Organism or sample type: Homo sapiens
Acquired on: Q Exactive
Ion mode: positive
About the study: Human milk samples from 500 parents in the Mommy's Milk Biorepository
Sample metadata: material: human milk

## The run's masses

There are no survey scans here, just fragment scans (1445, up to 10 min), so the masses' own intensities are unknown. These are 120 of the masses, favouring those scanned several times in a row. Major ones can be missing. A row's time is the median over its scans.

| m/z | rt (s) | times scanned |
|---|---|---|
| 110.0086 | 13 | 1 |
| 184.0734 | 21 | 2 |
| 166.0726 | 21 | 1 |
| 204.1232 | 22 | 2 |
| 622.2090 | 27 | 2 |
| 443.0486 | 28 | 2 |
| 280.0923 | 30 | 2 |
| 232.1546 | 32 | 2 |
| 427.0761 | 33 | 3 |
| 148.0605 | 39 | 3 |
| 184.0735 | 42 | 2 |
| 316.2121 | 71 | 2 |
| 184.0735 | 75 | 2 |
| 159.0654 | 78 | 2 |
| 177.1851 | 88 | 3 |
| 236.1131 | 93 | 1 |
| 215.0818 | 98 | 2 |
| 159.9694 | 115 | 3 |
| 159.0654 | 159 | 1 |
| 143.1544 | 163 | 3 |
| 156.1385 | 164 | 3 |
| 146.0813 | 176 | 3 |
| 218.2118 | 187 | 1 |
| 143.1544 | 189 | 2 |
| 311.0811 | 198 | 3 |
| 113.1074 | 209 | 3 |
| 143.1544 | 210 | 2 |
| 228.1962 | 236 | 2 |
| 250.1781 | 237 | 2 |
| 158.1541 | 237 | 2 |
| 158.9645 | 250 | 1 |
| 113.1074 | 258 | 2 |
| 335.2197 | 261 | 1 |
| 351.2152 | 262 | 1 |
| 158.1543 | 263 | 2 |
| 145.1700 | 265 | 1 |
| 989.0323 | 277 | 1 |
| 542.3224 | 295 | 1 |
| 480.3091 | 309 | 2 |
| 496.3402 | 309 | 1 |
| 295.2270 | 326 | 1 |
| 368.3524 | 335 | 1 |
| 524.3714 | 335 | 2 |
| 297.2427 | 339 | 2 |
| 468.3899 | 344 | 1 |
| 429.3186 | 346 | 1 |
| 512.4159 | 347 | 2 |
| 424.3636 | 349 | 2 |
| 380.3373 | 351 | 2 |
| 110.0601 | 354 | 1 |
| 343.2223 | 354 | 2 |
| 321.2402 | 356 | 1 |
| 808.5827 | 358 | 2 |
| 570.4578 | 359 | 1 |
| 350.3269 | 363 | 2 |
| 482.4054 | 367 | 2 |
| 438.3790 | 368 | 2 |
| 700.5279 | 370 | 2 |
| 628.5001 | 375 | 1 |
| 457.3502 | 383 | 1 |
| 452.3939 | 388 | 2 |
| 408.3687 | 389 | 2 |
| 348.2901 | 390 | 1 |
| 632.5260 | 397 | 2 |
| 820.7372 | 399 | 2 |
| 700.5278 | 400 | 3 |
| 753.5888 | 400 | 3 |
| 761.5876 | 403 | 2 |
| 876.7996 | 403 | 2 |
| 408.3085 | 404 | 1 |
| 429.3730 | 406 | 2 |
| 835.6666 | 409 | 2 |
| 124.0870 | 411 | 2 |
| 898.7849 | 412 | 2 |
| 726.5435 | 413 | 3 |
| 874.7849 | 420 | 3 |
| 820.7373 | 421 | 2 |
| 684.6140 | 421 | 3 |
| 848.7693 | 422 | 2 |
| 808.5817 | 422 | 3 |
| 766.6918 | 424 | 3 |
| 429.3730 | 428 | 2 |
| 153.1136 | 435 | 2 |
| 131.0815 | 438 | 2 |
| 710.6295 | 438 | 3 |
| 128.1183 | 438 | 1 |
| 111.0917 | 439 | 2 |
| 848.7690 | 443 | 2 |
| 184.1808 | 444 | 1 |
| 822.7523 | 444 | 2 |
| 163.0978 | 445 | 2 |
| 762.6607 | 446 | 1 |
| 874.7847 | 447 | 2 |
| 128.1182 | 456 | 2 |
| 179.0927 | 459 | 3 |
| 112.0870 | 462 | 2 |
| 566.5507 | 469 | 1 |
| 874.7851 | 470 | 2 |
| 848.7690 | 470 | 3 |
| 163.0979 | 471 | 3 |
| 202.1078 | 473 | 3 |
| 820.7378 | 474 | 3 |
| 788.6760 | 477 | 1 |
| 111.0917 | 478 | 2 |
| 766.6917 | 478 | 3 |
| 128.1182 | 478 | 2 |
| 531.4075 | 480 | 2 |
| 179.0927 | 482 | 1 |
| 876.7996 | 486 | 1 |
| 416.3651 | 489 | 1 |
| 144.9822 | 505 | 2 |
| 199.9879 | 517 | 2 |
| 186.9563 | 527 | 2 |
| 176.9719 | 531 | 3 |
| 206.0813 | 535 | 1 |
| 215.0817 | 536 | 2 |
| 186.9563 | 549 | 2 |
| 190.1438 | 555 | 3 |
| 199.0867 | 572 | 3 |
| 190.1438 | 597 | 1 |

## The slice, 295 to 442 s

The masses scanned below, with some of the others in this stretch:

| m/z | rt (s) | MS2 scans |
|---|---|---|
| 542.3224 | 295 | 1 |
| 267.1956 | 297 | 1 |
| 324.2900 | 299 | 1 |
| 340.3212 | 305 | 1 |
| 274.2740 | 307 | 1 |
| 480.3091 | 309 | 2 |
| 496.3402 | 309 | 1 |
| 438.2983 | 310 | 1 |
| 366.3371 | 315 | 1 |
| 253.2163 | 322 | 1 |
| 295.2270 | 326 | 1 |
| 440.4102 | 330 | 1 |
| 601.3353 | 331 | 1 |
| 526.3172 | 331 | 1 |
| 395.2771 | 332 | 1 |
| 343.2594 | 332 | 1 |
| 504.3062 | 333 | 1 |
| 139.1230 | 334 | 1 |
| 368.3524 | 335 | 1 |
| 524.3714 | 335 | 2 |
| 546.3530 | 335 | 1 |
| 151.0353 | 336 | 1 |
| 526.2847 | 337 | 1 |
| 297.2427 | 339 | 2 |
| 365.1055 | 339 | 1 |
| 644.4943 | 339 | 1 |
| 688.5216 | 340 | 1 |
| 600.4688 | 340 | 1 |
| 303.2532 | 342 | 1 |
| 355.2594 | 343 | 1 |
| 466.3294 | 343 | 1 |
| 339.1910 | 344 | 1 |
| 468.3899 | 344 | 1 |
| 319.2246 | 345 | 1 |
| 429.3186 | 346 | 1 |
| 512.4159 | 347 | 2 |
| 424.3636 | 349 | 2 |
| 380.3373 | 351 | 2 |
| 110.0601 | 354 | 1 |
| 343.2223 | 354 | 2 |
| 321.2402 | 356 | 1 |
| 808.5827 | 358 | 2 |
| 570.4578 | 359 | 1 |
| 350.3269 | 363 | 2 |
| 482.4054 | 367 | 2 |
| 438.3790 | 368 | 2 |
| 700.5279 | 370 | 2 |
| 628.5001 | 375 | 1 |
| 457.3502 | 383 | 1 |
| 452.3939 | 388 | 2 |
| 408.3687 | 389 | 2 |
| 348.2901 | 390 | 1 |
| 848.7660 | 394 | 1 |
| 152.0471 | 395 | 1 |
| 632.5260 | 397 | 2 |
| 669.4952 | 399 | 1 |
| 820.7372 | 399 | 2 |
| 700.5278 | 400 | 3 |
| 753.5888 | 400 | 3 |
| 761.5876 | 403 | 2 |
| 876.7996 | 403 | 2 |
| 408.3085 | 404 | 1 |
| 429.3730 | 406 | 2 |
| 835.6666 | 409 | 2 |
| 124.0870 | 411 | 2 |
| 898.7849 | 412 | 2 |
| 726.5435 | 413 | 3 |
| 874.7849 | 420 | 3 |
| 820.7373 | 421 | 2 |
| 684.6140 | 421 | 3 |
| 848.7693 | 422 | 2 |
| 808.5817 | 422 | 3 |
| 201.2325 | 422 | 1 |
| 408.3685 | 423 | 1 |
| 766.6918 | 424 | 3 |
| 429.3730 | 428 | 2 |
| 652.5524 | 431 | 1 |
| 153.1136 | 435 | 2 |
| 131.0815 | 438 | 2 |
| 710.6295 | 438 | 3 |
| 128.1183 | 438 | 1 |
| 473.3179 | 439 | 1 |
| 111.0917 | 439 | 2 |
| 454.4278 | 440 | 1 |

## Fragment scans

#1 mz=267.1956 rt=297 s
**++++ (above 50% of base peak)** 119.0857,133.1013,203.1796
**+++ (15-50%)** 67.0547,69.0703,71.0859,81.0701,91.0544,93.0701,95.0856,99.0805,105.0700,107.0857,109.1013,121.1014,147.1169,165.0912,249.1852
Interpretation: Ion formula C16H27O3+; adduct and structure open. Estimated probability 0.99.
Peak formulas, by exact mass: 249.1852: C16H25O2+ (loss of H2O); 203.1796: C15H23+ (loss of CH2O2 + H2O); 165.0912: C10H13O2+ (loss of C6H14O); 147.1169: C11H15+ (loss of C5H12O3); 133.1013: C10H13+ (loss of C6H14O3); 121.1014: C9H13+ (loss of C7H14O3); 119.0857: C9H11+ (loss of C7H16O3); 109.1013: C8H13+ (loss of C8H14O3); 107.0857: C8H11+ (loss of C8H16O3); 105.0700: C8H9+ (loss of C8H18O3); 99.0805: C6H11O+ (loss of C10H16O2); 95.0856: C7H11+ (loss of C9H16O3); 93.0701: C7H9+ (loss of C9H18O3); 91.0544: C7H7+ (loss of C9H20O3); 81.0701: C6H9+ (loss of C10H18O3); 71.0859: C5H11+ (loss of C11H16O3); 69.0703: C5H9+ (loss of C11H18O3); 67.0547: C5H7+

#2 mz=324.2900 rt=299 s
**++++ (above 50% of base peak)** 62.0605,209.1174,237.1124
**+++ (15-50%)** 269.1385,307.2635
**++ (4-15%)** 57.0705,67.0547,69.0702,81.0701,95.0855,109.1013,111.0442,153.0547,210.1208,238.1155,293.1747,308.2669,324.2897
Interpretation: N-acylethanolamine; NAE 18:2; C20H37NO2; [M+H]+. Double-bond position and branching are not determined.
Peak formulas, by exact mass: 324.2897: C20H38NO2+ precursor; 307.2635: C20H35O2+ (loss of NH3); 111.0442: C6H7O2+; 109.1013: C8H13+; 95.0855: C7H11+; 81.0701: C6H9+; 69.0702: C5H9+; 67.0547: C5H7+; 62.0605: C2H8NO+; 57.0705: C4H9+

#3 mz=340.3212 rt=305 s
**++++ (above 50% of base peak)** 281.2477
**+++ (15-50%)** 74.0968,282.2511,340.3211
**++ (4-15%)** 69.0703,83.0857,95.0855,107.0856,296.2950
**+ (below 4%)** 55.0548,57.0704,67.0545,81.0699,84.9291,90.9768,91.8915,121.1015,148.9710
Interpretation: Probably FA 16:1 ester of choline, C21H42NO2, as [M]+. Estimated probability 0.71.
Peak formulas, by exact mass: 340.3211: C21H42NO2+ precursor; 296.2950: C19H38NO+ (loss of C2H4O); 281.2477: C18H33O2+ (loss of C3H9N); 107.0856: C8H11+; 95.0855: C7H11+; 83.0857: C6H11+; 74.0968: C4H12N+; 69.0703: C5H9+

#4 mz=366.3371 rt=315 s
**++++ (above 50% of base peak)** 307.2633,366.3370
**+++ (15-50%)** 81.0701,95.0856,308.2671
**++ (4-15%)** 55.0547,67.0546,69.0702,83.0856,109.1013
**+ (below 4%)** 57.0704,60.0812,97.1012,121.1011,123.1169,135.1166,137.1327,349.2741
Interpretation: A weak lead: FA 18:2 ester of choline, C23H44NO2, [M]+. Estimated probability 0.64.
Peak formulas, by exact mass: 366.3370: C23H44NO2+ precursor; 307.2633: C20H35O2+ (loss of C3H9N); 123.1169: C9H15+; 109.1013: C8H13+; 95.0856: C7H11+; 83.0856: C6H11+; 81.0701: C6H9+; 69.0702: C5H9+; 67.0546: C5H7+; 55.0547: C4H7+

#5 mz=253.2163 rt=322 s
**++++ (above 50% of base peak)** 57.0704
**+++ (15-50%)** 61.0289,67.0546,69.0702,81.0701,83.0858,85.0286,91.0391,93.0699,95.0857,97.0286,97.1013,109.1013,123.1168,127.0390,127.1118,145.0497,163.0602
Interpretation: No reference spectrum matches. No confident formula. Low-mass fragments fit 127.1118 C8H15O+, 123.1168 C9H15+, 109.1013 C8H13+, 97.1013 C7H13+, 97.0286 C5H5O2+, 95.0857 C7H11+, 93.0699 C7H9+, 85.0286 C4H5O2+, 83.0858 C6H11+, 81.0701 C6H9+, 69.0702 C5H9+, 67.0546 C5H7+, 61.0289 C2H5O2+.

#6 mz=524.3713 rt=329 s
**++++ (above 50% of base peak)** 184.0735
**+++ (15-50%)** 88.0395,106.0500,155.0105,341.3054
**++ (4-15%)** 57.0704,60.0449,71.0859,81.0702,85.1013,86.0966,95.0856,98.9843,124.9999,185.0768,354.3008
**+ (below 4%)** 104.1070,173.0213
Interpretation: [M+H]+ of LPC 18:0, C26H54NO7P (rule-based lipid annotation).
Peak formulas, by exact mass: 354.3008: C21H40NO3+; 341.3054: C21H41O3+ (loss of C5H14NO4P); 184.0735: C5H15NO4P+; 155.0105: C3H8O5P+; 124.9999: C2H6O4P+; 106.0500: C3H8NO3+; 98.9843: H4O4P+; 95.0856: C7H11+; 88.0395: C3H6NO2+; 86.0966: C5H12N+; 85.1013: C6H13+; 81.0702: C6H9+; 71.0859: C5H11+; 60.0449: C2H6NO+; 57.0704: C4H9+

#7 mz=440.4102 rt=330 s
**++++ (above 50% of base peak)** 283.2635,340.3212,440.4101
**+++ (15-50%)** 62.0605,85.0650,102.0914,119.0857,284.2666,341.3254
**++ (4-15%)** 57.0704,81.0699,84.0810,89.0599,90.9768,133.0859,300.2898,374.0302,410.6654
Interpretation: Likely formula C27H53NO3 ([M+H]+, ion C27H54NO3+). Estimated probability 0.85.
Peak formulas, by exact mass: 440.4101: C27H54NO3+ precursor; 340.3212: C21H42NO2+ (loss of C6H12O); 300.2898: C18H38NO2+ (loss of C9H16O); 283.2635: C18H35O2+ (loss of C9H19NO); 119.0857: C9H11+; 102.0914: C5H12NO+; 85.0650: C5H9O+; 84.0810: C5H10N+; 81.0699: C6H9+; 62.0605: C2H8NO+; 57.0704: C4H9+

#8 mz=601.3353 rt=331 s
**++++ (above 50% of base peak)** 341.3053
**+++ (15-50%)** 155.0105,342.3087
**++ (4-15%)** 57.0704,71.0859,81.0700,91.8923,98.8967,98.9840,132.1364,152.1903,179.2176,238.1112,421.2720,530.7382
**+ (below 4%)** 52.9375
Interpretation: Probably LPI 18:0, C27H53O12P, as [M+H]+. Estimated probability 0.77.
Peak formulas, by exact mass: 421.2720: C21H42O6P+ (loss of C6H12O6); 341.3053: C21H41O3+; 155.0105: C3H8O5P+; 98.9840: H4O4P+; 81.0700: C6H9+; 71.0859: C5H11+; 57.0704: C4H9+

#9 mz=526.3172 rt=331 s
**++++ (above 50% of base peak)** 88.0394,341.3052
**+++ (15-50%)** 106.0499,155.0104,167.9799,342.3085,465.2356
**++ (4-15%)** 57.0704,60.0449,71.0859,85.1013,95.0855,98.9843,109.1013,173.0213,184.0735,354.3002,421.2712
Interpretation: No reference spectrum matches. No confident formula. Low-mass fragments fit 109.1013 C8H13+, 106.0499 C3H8NO3+, 95.0855 C7H11+, 88.0394 C3H6NO2+, 85.1013 C6H13+, 71.0859 C5H11+, 60.0449 C2H6NO+, 57.0704 C4H9+.

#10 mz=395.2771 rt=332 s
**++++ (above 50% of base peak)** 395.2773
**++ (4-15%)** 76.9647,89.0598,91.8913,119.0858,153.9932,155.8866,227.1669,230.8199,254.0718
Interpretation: Ion formula C21H40NaO5+; adduct and structure open. This ion alone may not settle the call.

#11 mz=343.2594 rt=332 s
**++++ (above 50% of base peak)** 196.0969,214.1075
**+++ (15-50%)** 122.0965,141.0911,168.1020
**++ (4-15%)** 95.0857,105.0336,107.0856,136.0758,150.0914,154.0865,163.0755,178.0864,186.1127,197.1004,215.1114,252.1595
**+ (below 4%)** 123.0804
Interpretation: Likely formula C18H31NO4 ([M+NH4]+, ion C18H35N2O4+). Estimated probability 0.99.
Peak formulas, by exact mass: 214.1075: C10H16NO4+ (loss of C8H19N); 186.1127: C9H16NO3+ (loss of C9H19NO); 178.0864: C10H12NO2+; 168.1020: C9H14NO2+ (loss of C9H21NO2); 163.0755: C10H11O2+; 154.0865: C8H12NO2+ (loss of C10H23NO2); 150.0914: C9H12NO+; 141.0911: C8H13O2+; 136.0758: C8H10NO+; 122.0965: C8H12N+; 107.0856: C8H11+; 105.0336: C7H5O+; 95.0857: C7H11+

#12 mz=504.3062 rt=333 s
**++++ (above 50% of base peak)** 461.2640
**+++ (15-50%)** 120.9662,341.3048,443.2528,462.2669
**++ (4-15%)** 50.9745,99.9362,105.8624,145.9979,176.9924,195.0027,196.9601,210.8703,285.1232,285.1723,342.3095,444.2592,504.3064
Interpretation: Probably LPE 18:0, C23H48NO7P, as [M+Na]+. This scan alone may not settle the call. Estimated probability 0.76.
Peak formulas, by exact mass: 504.3064: C23H48NNaO7P+ precursor; 461.2640: C21H43NaO7P+ (loss of C2H5N); 443.2528: C21H41NaO6P+ (loss of C2H7NO); 341.3048: C21H41O3+ (loss of C2H7NNaO4P); 285.1232: C12H23NaO4P+; 195.0027: C3H9NaO6P+; 176.9924: C3H7NaO5P+; 145.9979: C2H6NNaO3P+

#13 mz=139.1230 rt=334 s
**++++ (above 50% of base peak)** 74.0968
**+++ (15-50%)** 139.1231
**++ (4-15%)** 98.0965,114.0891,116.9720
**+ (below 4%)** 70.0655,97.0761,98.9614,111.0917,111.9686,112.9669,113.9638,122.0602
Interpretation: Best ion formula, uncertain: C8H15N2+. Estimated probability 0.74.
Peak formulas, by exact mass: 139.1231: C8H15N2+ precursor; 98.0965: C6H12N+ (loss of C2H3N); 74.0968: C4H12N+ (loss of C4H3N)

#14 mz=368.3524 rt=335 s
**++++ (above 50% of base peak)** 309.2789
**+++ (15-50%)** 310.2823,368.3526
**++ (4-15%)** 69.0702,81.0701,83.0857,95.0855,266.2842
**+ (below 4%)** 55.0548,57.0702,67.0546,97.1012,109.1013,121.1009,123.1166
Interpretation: A weak lead: FA 18:1 ester of choline, C23H46NO2, [M]+. Estimated probability 0.65.
Peak formulas, by exact mass: 368.3526: C23H46NO2+ precursor; 309.2789: C20H37O2+ (loss of C3H9N); 266.2842: C18H36N+ (loss of C5H10O2); 95.0855: C7H11+; 83.0857: C6H11+; 81.0701: C6H9+; 69.0702: C5H9+

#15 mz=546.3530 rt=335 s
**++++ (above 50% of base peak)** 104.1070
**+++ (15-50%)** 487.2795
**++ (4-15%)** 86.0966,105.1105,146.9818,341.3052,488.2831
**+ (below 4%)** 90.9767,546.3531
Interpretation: Elutes with scan 6, and the two masses fit one molecule, C26H54NO7P, as [M+H]+ there and [M+Na]+ here. That would make the ion C26H54NNaO7P+.
Peak formulas, by exact mass: 546.3531: C26H54NNaO7P+ precursor; 487.2795: C23H45NaO7P+ (loss of C3H9N); 341.3052: C21H41O3+; 146.9818: C2H5NaO4P+; 104.1070: C5H14NO+; 86.0966: C5H12N+

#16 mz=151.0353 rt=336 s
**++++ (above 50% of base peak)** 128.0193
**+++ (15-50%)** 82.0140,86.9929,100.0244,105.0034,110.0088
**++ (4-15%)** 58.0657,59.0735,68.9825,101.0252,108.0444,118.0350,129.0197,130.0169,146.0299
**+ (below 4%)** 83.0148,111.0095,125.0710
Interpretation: Probably not a sample metabolite as such: magnesium adduct ion, MgC5H7N2O2+. This scan alone may not settle the call. Estimated probability 0.77.

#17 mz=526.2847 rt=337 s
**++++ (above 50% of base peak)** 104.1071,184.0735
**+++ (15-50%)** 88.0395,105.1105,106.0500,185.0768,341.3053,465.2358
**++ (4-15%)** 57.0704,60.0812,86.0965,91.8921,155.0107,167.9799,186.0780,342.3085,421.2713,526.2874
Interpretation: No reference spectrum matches. No confident formula. Low-mass fragments fit 106.0500 C3H8NO3+, 104.1071 C5H14NO+, 88.0395 C3H6NO2+, 86.0965 C5H12N+. Often a marker: 104.1071 (choline); isomers are possible.

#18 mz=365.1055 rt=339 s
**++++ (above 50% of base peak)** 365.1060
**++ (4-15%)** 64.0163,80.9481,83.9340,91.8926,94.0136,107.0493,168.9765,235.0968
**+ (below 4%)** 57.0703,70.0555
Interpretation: Best ion formula, uncertain: C12H22NaO11+. This scan alone may not settle the call.

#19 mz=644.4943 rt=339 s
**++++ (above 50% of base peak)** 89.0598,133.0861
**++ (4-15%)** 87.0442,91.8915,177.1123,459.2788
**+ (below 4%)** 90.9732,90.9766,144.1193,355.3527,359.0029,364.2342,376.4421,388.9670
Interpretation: Likely formula C32H66O11 ([M+NH4]+, ion C32H70NO11+). Estimated probability 0.88.
Peak formulas, by exact mass: 177.1123: C8H17O4+; 133.0861: C6H13O3+; 89.0598: C4H9O2+; 87.0442: C4H7O2+
Possible structures for C32H66O11 [M+NH4]+ (probability): 37% CCCCCCCCCCCCOCCOCCOCCOCCOCCOCCOCCOCCOCCOCCO; 6% CC(C)CC(C)CC(CC(C)C)OCCOCCOCCOCCOCCOCCOCCOCCOCCOCCO; 4% CCCCCCCCCCC(C)OCCOCCOCCOCCOCCOCCOCCOCCOCCOCCO (in silico); 53% other

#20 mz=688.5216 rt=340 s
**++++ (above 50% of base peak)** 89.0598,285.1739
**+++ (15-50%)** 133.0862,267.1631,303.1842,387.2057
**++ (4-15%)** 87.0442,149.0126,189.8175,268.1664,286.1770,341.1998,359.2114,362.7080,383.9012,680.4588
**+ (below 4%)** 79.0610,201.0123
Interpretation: Best ion formula, uncertain: C34H74NO12+. This scan alone may not settle the call.

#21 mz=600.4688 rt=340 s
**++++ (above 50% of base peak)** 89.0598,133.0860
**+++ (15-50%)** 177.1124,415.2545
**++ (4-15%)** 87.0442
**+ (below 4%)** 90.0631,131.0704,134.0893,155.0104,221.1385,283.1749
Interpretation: Likely Polidocanol, CCCCCCCCCCCCOCCOCCOCCOCCOCCOCCOCCOCCOCCO or a close isomer (C30H62O10, [M+NH4]+). Estimated probability 0.86.
Peak formulas, by exact mass: 415.2545: C18H39O10+ (loss of C12H27N); 177.1124: C8H17O4+; 133.0860: C6H13O3+; 89.0598: C4H9O2+; 87.0442: C4H7O2+

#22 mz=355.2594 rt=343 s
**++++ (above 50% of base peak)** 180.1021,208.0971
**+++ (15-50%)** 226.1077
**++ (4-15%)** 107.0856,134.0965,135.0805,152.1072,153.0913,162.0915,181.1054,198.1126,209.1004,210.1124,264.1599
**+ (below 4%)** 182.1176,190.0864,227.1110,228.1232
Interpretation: Likely formula C19H31NO4 ([M+NH4]+, ion C19H35N2O4+). Some main peaks are unassigned, so the spectrum may be mixed.

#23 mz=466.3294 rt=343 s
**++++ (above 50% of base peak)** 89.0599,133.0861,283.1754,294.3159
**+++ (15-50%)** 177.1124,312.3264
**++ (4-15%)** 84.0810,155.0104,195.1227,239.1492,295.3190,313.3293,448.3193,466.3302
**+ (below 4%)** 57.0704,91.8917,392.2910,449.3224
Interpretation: A weak lead: LPE O-18:1, C23H48NO6P, [M+H]+. Estimated probability 0.63.
Peak formulas, by exact mass: 466.3302: C23H49NO6P+ precursor; 448.3193: C23H47NO5P+ (loss of H2O); 312.3264: C20H42NO+ (loss of C3H7O5P); 294.3159: C20H40N+ (loss of C3H9O6P); 155.0104: C3H8O5P+; 84.0810: C5H10N+

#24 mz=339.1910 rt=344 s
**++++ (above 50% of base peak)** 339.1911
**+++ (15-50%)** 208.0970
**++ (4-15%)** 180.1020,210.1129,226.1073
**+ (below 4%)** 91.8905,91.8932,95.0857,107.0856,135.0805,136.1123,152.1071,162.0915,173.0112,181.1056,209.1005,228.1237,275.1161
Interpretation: Best ion formula, uncertain: C17H27N2O5+. The call may need more than this one scan. Estimated probability 0.56.
Peak formulas, by exact mass: 339.1911: C17H27N2O5+ precursor; 275.1161: C15H17NO4+•; 228.1237: C11H18NO4+ (loss of C6H9NO); 226.1073: C11H16NO4+ (loss of C6H11NO); 210.1129: C11H16NO3+ (loss of C6H11NO2); 208.0970: C11H14NO3+ (loss of C6H13NO2); 180.1020: C10H14NO2+ (loss of C7H13NO3); 162.0915: C10H12NO+ (loss of C7H15NO4); 152.1071: C9H14NO+ (loss of C8H13NO4); 136.1123: C9H14N+; 135.0805: C9H11O+; 107.0856: C8H11+; 95.0857: C7H11+

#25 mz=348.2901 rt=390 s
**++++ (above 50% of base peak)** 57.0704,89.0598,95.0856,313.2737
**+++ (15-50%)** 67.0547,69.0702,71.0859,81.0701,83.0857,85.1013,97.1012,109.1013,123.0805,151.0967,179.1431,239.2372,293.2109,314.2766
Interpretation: Best ion formula, uncertain: C22H38NO2+. Estimated probability 0.80.
Peak formulas, by exact mass: 239.2372: C16H31O+ (loss of C6H7NO); 179.1431: C12H19O+ (loss of C10H19NO); 123.0805: C8H11O+; 109.1013: C8H13+; 97.1012: C7H13+; 95.0856: C7H11+; 85.1013: C6H13+; 83.0857: C6H11+; 81.0701: C6H9+; 71.0859: C5H11+; 69.0702: C5H9+; 67.0547: C5H7+; 57.0704: C4H9+

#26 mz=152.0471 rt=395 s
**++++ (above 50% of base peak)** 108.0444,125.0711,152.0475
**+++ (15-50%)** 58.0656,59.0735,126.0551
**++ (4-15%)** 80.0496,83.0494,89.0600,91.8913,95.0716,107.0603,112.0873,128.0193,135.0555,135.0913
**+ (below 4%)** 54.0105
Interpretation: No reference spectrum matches. No confident formula. Low-mass fragments fit 108.0444 C6H6NO+, 89.0600 C4H9O2+, 83.0494 C5H7O+, 80.0496 C5H6N+, 58.0656 C3H8N+.

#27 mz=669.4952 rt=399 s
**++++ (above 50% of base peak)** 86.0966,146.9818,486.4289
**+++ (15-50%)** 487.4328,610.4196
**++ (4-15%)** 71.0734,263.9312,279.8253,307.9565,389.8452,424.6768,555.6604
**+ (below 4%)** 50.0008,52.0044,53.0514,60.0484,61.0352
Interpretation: Likely formula C35H71N2O6P ([M+Na]+, ion C35H71N2NaO6P+). Estimated probability 0.95. Class: Sphingolipids.
Peak formulas, by exact mass: 610.4196: C32H62NNaO6P+ (loss of C3H9N); 486.4289: C30H57NNaO2+ (loss of C5H14NO4P); 146.9818: C2H5NaO4P+; 86.0966: C5H12N+

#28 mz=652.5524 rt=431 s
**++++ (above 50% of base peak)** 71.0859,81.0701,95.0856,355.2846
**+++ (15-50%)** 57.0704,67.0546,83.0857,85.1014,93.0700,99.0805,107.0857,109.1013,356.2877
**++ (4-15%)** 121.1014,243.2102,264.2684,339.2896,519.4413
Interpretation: Likely formula C39H70O6 ([M+NH4]+, ion C39H74NO6+). Estimated probability 0.92.
Peak formulas, by exact mass: 519.4413: C33H59O4+ (loss of C6H15NO2); 355.2846: C21H39O4+; 339.2896: C21H39O3+; 264.2684: C18H34N+; 243.2102: C18H27+; 121.1014: C9H13+; 109.1013: C8H13+; 107.0857: C8H11+; 99.0805: C6H11O+; 95.0856: C7H11+; 93.0700: C7H9+; 85.1014: C6H13+; 83.0857: C6H11+; 81.0701: C6H9+; 71.0859: C5H11+; 67.0546: C5H7+; 57.0704: C4H9+

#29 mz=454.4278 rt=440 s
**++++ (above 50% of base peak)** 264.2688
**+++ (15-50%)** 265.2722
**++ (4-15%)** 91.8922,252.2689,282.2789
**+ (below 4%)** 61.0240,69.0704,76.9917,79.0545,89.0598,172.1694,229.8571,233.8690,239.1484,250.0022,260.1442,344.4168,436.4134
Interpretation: A weak lead: Cer 28:1;O2, C28H55NO3, [M+H]+. Estimated probability 0.61.
Peak formulas, by exact mass: 282.2789: C18H36NO+ (loss of C10H20O2); 264.2688: C18H34N+ (loss of C10H22O3); 252.2689: C17H34N+

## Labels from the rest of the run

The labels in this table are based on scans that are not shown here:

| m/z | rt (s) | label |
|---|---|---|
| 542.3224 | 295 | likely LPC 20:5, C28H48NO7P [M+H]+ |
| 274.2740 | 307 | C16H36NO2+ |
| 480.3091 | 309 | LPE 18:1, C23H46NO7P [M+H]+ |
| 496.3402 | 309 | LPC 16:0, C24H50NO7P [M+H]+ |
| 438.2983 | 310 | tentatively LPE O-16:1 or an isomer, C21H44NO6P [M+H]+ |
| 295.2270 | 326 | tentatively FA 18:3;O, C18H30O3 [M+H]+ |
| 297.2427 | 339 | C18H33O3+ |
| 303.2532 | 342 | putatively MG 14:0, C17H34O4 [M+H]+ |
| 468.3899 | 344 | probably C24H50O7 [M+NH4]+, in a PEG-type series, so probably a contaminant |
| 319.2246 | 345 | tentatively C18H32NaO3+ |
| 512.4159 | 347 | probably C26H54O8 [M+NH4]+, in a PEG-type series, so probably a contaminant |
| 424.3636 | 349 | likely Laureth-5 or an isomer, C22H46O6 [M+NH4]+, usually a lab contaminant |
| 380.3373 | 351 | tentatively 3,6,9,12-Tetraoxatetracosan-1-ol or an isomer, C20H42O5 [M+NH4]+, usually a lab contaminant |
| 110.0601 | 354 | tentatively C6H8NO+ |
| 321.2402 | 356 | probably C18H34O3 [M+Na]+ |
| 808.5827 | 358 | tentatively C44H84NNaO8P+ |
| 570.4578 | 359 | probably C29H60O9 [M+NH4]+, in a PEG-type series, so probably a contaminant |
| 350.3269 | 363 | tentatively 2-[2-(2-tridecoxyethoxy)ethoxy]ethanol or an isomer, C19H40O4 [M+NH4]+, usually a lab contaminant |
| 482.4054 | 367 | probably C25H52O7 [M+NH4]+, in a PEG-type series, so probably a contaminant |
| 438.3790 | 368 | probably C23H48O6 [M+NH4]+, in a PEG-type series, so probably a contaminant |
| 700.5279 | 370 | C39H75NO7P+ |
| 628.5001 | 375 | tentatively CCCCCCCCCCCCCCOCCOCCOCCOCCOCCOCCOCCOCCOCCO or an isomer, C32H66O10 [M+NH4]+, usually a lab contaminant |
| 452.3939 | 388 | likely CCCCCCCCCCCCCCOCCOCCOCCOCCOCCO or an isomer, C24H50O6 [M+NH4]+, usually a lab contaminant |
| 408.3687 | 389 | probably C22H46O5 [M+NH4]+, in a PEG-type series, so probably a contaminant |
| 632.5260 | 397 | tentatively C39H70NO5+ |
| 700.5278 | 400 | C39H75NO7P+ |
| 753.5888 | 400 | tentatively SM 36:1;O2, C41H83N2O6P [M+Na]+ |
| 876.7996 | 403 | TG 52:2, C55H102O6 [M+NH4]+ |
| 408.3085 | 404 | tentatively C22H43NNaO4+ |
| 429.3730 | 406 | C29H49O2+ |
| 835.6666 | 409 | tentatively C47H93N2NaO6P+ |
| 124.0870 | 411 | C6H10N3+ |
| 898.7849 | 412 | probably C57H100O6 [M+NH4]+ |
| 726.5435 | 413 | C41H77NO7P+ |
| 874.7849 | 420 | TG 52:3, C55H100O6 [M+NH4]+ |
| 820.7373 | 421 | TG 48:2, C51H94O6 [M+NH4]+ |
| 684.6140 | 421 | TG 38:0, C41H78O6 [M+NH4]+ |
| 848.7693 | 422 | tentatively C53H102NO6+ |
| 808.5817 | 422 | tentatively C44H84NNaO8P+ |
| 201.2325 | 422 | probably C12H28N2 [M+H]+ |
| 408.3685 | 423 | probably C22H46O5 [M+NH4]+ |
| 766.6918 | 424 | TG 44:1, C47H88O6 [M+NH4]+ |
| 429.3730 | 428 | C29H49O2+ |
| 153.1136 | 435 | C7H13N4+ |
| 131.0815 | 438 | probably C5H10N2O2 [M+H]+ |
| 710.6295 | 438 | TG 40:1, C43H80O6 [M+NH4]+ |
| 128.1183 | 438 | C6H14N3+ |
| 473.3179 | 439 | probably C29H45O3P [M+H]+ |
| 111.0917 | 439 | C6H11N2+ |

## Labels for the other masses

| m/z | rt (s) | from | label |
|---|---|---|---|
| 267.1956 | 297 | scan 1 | C16H27O3+ |
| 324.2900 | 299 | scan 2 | NAE 18:2, C20H37NO2 [M+H]+ |
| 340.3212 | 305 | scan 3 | likely FA 16:1 ester of choline, C21H42NO2 [M]+ |
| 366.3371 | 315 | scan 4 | tentatively FA 18:2 ester of choline, C23H44NO2 [M]+ |
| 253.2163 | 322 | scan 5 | no label |
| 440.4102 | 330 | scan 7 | probably C27H53NO3 [M+H]+ |
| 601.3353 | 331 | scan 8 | likely LPI 18:0, C27H53O12P [M+H]+ |
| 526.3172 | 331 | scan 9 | no label |
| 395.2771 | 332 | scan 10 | probably C21H40NaO5+ |
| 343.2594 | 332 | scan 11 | probably C18H31NO4 [M+NH4]+ |
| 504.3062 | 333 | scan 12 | likely LPE 18:0, C23H48NO7P [M+Na]+ |
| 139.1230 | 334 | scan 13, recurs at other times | tentatively C8H15N2+ (perhaps background, or a peak's tail) |
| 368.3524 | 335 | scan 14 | tentatively FA 18:1 ester of choline, C23H46NO2 [M]+ |
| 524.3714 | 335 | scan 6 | LPC 18:0, C26H54NO7P [M+H]+ |
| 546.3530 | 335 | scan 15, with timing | probably [M+Na]+ of the molecule that gives 524.3714 (LPC 18:0) |
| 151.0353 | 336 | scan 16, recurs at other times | probably a magnesium adduct ion (perhaps background, or a peak's tail) |
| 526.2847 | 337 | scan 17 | no label |
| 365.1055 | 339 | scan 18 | tentatively C12H22NaO11+ |
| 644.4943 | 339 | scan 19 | probably C32H66O11 [M+NH4]+, in a PEG-type series, so probably a contaminant |
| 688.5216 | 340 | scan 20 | tentatively C34H74NO12+, in a PEG-type series, so probably a contaminant |
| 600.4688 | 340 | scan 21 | likely Polidocanol or an isomer, C30H62O10 [M+NH4]+, usually a lab contaminant |
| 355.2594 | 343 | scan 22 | probably C19H31NO4 [M+NH4]+ (the spectrum may be mixed) |
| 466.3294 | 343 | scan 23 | tentatively LPE O-18:1, C23H48NO6P [M+H]+ |
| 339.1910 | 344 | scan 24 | tentatively C17H27N2O5+ |
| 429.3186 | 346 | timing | probably [M+Na]+ of the molecule that gives 424.3636 (likely Laureth-5 or an isomer), usually a lab contaminant |
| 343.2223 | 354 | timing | probably [M+2Na-H]+ of the molecule that gives 321.2402 (C18H34O3) |
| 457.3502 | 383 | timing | probably [M+Na]+ of the molecule that gives 452.3939 (likely CCCCCCCCCCCCCCOCCOCCOCCOCCOCCO or an isomer), usually a lab contaminant |
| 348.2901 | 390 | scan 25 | tentatively C22H38NO2+ |
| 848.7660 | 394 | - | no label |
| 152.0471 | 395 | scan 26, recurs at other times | no label (perhaps background, or a peak's tail) |
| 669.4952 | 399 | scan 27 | probably C35H71N2O6P [M+Na]+ |
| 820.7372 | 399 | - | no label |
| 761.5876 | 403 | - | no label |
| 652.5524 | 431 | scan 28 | probably C39H70O6 [M+NH4]+ |
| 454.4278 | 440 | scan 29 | tentatively Cer 28:1;O2, C28H55NO3 [M+H]+ |

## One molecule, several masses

- At 335 s, 2 masses probably come from one molecule, LPC 18:0 (C26H54NO7P): 524.3714 [M+H]+ and 546.3530 [M+Na]+.
- At 349 s, 2 masses probably come from one molecule, likely Laureth-5 or an isomer (C22H46O6), usually a lab contaminant: 424.3636 [M+NH4]+ and 429.3186 [M+Na]+.
- At 356 s, 2 masses probably come from one molecule, C18H34O3: 321.2402 [M+Na]+ and 343.2223 [M+2Na-H]+.
- At 388 s, 2 masses probably come from one molecule, likely CCCCCCCCCCCCCCOCCOCCOCCOCCOCCO or an isomer (C24H50O6), usually a lab contaminant: 452.3939 [M+NH4]+ and 457.3502 [M+Na]+.